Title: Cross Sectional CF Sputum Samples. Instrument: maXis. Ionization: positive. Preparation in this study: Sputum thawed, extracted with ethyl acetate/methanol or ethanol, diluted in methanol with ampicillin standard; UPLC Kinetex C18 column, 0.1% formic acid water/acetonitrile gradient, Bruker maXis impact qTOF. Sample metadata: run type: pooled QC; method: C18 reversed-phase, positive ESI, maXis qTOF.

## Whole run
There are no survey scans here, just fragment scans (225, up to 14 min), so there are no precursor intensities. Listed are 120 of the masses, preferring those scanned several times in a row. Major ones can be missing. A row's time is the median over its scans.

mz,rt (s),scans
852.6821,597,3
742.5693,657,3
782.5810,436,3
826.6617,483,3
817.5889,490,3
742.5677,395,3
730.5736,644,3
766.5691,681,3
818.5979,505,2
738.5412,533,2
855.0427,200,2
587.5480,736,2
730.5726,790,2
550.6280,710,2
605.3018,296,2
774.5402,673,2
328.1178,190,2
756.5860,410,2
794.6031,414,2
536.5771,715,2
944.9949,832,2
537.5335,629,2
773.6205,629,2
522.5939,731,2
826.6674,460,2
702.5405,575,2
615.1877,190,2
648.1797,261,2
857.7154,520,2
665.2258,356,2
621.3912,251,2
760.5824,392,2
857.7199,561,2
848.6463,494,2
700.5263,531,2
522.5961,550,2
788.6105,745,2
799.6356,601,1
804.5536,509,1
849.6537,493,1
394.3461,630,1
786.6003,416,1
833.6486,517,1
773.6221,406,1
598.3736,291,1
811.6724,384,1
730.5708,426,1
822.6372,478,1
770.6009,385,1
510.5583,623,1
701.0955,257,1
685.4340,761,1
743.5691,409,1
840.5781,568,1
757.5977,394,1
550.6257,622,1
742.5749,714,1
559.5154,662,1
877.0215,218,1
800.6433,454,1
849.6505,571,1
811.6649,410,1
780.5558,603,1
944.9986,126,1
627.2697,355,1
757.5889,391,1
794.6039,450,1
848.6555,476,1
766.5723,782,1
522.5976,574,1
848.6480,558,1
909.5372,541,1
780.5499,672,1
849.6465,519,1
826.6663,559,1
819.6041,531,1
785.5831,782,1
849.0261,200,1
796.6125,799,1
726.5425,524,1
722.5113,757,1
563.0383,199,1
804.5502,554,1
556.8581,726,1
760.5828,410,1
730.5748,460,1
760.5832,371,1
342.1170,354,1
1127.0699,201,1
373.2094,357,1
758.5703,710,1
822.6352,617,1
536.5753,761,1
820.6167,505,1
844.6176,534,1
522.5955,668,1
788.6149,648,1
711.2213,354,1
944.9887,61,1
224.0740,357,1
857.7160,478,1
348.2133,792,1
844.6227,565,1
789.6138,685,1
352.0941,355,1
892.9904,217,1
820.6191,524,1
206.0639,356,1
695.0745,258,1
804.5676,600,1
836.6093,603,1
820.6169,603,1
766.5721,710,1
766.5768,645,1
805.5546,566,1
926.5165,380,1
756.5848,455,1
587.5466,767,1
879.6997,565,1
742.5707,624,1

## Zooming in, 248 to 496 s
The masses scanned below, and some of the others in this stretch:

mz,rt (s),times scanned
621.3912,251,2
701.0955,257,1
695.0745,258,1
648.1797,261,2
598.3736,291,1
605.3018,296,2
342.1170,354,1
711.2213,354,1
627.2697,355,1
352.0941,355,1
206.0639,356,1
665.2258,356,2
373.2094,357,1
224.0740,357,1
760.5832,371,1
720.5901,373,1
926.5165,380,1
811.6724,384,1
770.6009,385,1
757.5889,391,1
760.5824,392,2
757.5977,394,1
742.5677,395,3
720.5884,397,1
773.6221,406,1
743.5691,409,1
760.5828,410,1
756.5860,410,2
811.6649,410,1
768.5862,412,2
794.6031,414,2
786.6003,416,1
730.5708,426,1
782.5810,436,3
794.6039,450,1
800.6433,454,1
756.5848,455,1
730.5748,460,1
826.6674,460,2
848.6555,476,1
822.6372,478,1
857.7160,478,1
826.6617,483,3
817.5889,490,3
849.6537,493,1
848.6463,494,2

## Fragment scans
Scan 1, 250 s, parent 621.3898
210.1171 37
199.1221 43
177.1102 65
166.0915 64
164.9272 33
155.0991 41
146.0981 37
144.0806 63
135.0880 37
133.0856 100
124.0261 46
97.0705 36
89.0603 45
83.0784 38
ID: Unknown.

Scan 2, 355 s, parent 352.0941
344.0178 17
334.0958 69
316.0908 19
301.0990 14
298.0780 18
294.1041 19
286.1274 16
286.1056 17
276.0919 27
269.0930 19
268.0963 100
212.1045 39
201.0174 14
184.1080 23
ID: [M+K]+ of C18H19NO4; best candidate, uncertain: Coumarin 314, CCOC(=O)c1cc2cc3c4c(c2oc1=O)CCCN4CCC3.

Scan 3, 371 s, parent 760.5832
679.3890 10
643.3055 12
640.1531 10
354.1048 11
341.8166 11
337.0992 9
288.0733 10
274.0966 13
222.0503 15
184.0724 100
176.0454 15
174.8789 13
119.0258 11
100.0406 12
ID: PC 34:1, C42H82NO8P, [M+H]+; phosphatidylcholine by its class-specific fragments.
Annotated peaks:
274.0966 = C12H19O5P+•

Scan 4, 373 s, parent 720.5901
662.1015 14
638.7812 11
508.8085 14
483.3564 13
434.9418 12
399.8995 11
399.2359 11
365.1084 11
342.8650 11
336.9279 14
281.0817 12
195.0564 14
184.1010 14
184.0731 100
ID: ether phosphatidylcholine; PC O-32:0; C40H82NO7P; [M+H]+.

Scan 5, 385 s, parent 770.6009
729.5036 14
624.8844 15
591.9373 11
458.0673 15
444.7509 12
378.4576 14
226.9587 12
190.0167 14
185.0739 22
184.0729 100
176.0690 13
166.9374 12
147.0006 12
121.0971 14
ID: ether phosphatidylcholine; PC O-36:3; C44H84NO7P; [M+H]+.
Annotated peaks:
166.9374 = C2O7P+

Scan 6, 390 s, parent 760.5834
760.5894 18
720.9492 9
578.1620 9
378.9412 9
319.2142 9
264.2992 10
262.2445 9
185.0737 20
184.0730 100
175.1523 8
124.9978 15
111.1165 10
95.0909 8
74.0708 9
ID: phosphatidylcholine; PC 34:1; C42H82NO8P; [M+H]+.
Annotated peaks:
111.1165 = C8H15+
760.5894 = precursor

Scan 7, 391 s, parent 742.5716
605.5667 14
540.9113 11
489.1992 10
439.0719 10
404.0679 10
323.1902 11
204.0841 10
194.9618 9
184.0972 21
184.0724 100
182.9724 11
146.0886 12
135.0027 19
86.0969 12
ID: [M+H]+ of PC O-34:3, C42H80NO7P (rule-based lipid annotation).
Annotated peaks:
86.0969 = C5H12N+
184.0972 = C9H14NO3+

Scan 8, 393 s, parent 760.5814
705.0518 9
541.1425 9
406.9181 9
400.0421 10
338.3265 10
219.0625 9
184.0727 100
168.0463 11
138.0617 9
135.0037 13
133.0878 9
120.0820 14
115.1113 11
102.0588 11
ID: Fragments are those of a phosphatidylcholine. Mass fits PC 34:1, C42H82NO8P, as [M+H]+.
Annotated peaks:
115.1113 = C7H15O+
219.0625 = C5H16O7P+

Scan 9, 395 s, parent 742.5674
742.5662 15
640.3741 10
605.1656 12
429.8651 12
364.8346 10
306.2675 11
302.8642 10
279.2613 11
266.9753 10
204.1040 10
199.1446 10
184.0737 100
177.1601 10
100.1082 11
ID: Best ion formula, uncertain: C40H82NNaO7P+. Another ion of the same compound would help confirm this.

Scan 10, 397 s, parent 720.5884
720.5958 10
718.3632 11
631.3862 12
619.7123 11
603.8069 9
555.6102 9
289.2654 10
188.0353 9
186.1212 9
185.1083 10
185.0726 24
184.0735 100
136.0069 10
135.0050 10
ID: Lipid: PC O-32:0 (C40H82NO7P, [M+H]+). Only the total of carbons and double bonds is known.

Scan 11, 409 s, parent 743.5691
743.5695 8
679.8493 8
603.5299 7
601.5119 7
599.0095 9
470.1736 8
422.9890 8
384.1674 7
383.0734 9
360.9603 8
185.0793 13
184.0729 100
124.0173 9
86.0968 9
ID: Best ion formula, uncertain: C41H80N2O7P+.
Annotated peaks:
86.0968 = C5H12N+
743.5695 = precursor

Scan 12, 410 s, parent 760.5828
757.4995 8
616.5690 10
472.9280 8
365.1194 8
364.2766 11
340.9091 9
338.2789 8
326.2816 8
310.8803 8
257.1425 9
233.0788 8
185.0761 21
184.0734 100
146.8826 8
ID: [M+H]+ of PC 34:1, C42H82NO8P.
Annotated peaks:
233.0788 = C6H18O7P+
616.5690 = C40H74NO3+

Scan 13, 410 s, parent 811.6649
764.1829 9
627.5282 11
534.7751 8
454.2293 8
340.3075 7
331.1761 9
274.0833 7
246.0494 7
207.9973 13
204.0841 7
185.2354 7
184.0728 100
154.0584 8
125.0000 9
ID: Fragments are those of a sphingomyelin. Mass fits SM 42:3;O2, C47H91N2O6P, as [M+H]+.
Annotated peaks:
125.0000 = C2H6O4P+
274.0833 = C11H17NO5P+
331.1761 = C15H28N2O4P+

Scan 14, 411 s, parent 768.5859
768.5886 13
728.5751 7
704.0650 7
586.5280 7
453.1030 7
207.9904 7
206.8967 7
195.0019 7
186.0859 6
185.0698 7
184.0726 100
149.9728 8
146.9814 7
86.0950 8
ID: Best ion formula, uncertain: C44H83NO7P+.
Annotated peaks:
586.5280 = C35H73NO3P+ (loss of C9H10O4)
768.5886 = precursor

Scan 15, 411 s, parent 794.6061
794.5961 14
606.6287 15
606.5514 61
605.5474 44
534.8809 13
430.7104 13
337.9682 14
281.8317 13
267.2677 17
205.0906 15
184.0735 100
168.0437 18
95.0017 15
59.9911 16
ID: ether phosphatidylcholine; PC O-38:5; C46H84NO7P; [M+H]+.
Annotated peaks:
168.0437 = C11H6NO+
267.2677 = C18H35O+
605.5474 = C39H73O4+ (loss of C7H12NO3P)
794.5961 = precursor

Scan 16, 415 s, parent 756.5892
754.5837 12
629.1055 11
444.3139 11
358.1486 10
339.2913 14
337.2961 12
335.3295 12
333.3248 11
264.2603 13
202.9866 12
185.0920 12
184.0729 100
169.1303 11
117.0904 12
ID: Best ion formula, uncertain: C43H83NO7P+.
Annotated peaks:
117.0904 = C6H13O2+
335.3295 = C23H43O+

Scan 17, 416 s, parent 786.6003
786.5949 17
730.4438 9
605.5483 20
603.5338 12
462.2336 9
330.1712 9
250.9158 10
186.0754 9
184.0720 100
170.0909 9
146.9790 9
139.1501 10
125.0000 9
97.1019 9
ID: Composition C44H85NO8P+; not identified further.
Annotated peaks:
97.1019 = C7H13+
125.0000 = C2H6O4P+
330.1712 = C19H24NO4+
603.5338 = C39H71O4+ (loss of C5H14NO4P)
605.5483 = C39H73O4+ (loss of C5H12NO4P)
786.5949 = precursor

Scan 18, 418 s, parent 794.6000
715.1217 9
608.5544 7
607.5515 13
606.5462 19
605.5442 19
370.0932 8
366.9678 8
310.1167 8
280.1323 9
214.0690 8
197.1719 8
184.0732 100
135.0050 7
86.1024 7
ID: Tentatively the lipid PC O-38:5 (C46H84NO7P, [M+H]+). This scan alone may not settle the call.
Annotated peaks:
606.5462 = C38H72NO4+ (loss of C8H13O3P)

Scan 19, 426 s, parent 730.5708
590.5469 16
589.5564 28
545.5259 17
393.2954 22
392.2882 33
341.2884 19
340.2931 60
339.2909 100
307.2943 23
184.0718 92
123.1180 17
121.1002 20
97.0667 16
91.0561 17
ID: Best ion formula, uncertain: C41H81NO7P+.

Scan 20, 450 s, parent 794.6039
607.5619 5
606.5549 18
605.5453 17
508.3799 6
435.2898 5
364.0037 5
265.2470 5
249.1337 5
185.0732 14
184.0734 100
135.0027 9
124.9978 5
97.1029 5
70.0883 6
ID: Level 3: PC O-38:5 | C46H84NO7P | [M+H]+. Sum composition; the individual chains are not resolved.
Annotated peaks:
606.5549 = C35H77NO4P+ (loss of C11H8O3)

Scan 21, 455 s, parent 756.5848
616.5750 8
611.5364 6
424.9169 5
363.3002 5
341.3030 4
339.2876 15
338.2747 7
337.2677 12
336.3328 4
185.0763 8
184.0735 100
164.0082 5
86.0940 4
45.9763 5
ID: The ion is best explained as C43H83NO7P+.
Annotated peaks:
339.2876 = C21H39O3+
341.3030 = C21H41O3+
363.3002 = C20H44O3P+
611.5364 = C41H71O3+
616.5750 = C37H79NO3P+ (loss of C6H4O4)

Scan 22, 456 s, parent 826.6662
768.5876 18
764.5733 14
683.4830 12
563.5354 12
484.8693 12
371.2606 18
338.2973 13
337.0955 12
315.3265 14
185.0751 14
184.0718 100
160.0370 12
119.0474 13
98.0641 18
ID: ether phosphatidylcholine; PC O-40:3; C48H92NO7P; [M+H]+.
Annotated peaks:
160.0370 = C2H11NO5P+
315.3265 = C20H43O2+
768.5876 = C44H83NO7P+ (loss of C4H10)

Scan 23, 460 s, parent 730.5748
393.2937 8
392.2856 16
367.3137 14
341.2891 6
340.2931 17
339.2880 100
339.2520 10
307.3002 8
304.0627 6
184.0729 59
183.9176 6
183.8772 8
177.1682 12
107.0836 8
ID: Composition C41H81NO7P+; not identified further. Class: Glycerophospholipids.
Annotated peaks:
307.3002 = C21H39O+
339.2520 = C20H35O4+
339.2880 = C21H39O3+

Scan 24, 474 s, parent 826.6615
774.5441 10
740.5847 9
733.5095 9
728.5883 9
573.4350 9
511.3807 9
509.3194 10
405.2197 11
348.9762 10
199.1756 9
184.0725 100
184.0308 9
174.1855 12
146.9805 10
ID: Tentatively the lipid PC O-40:3 (C48H92NO7P, [M+H]+). This scan alone may not settle the call.
Annotated peaks:
174.1855 = C10H24NO+

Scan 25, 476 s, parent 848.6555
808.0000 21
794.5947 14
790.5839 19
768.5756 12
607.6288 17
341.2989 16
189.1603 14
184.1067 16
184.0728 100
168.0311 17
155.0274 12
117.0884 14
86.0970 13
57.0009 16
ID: [M+H]+ of PC O-42:6, C50H90NO7P (rule-based lipid annotation).
Annotated peaks:
86.0970 = C5H12N+
790.5839 = C47H83O7P+•
794.5947 = C50H83O5P+•

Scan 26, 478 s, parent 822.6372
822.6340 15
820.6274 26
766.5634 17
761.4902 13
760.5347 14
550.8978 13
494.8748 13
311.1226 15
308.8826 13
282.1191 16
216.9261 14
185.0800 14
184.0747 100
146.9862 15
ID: Best ion formula, uncertain: C48H89NO7P+.

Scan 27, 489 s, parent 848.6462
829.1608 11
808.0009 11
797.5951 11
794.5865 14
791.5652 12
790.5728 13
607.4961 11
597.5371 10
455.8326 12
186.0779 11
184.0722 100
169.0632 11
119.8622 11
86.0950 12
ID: Tentatively the lipid PC O-42:6 (C50H90NO7P, [M+H]+). This scan alone may not settle the call.
Annotated peaks:
169.0632 = C5H14O4P+
597.5371 = C37H74O3P+
790.5728 = C46H81NO7P+ (loss of C4H10)

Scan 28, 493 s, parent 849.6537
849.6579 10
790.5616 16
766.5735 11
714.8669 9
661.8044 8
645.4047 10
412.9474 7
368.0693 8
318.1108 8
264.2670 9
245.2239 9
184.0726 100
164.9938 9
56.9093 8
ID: Tentatively the lipid PC O-42:6 (C50H90NO7P, [M+H]+). What was isolated is the M+1 isotope of that ion.

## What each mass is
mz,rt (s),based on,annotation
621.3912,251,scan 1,unknown
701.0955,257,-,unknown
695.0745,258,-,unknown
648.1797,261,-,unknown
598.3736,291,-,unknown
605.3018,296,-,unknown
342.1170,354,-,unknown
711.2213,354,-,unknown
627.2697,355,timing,"probably [2M+H]+ of the molecule that gives 352.0941 (tentatively Coumarin 314), usually a lab contaminant"
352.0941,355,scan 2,"tentatively Coumarin 314, C18H19NO4 [M+K]+, usually a lab contaminant"
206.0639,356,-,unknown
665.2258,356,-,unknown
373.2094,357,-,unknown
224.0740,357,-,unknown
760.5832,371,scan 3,"PC 34:1, C42H82NO8P [M+H]+"
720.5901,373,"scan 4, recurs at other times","PC O-32:0, C40H82NO7P [M+H]+ (perhaps background, or a peak's tail)"
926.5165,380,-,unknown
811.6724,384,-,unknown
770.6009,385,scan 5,"PC O-36:3, C44H84NO7P [M+H]+"
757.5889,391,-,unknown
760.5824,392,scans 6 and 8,"PC 34:1, C42H82NO8P [M+H]+"
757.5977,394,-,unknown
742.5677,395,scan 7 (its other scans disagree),"PC O-34:3, C42H80NO7P [M+H]+"
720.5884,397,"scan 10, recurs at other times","PC O-32:0, C40H82NO7P [M+H]+ (perhaps background, or a peak's tail)"
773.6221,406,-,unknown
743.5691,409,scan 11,tentatively C41H80N2O7P+
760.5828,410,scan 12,"PC 34:1, C42H82NO8P [M+H]+"
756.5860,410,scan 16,tentatively C43H83NO7P+
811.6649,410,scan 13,"SM 42:3;O2, C47H91N2O6P [M+H]+"
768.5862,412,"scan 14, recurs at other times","tentatively C44H83NO7P+ (perhaps background, or a peak's tail)"
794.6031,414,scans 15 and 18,"PC O-38:5, C46H84NO7P [M+H]+"
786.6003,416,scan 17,C44H85NO8P+
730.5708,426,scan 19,tentatively C41H81NO7P+
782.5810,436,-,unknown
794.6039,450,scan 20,"PC O-38:5, C46H84NO7P [M+H]+"
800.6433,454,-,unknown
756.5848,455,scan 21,C43H83NO7P+
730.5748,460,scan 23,C41H81NO7P+
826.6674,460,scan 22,"PC O-40:3, C48H92NO7P [M+H]+"
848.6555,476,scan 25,"PC O-42:6, C50H90NO7P [M+H]+"
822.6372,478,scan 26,tentatively C48H89NO7P+
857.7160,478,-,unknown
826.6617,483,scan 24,"tentatively PC O-40:3, C48H92NO7P [M+H]+"
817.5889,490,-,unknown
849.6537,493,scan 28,perhaps an isotope peak of C50H91NO7P+
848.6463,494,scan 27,"tentatively PC O-42:6, C50H90NO7P [M+H]+"

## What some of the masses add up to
- At 355 s, 2 masses probably come from one molecule, tentatively Coumarin 314 (C18H19NO4), usually a lab contaminant: 352.0941 [M+K]+ and 627.2697 [2M+H]+.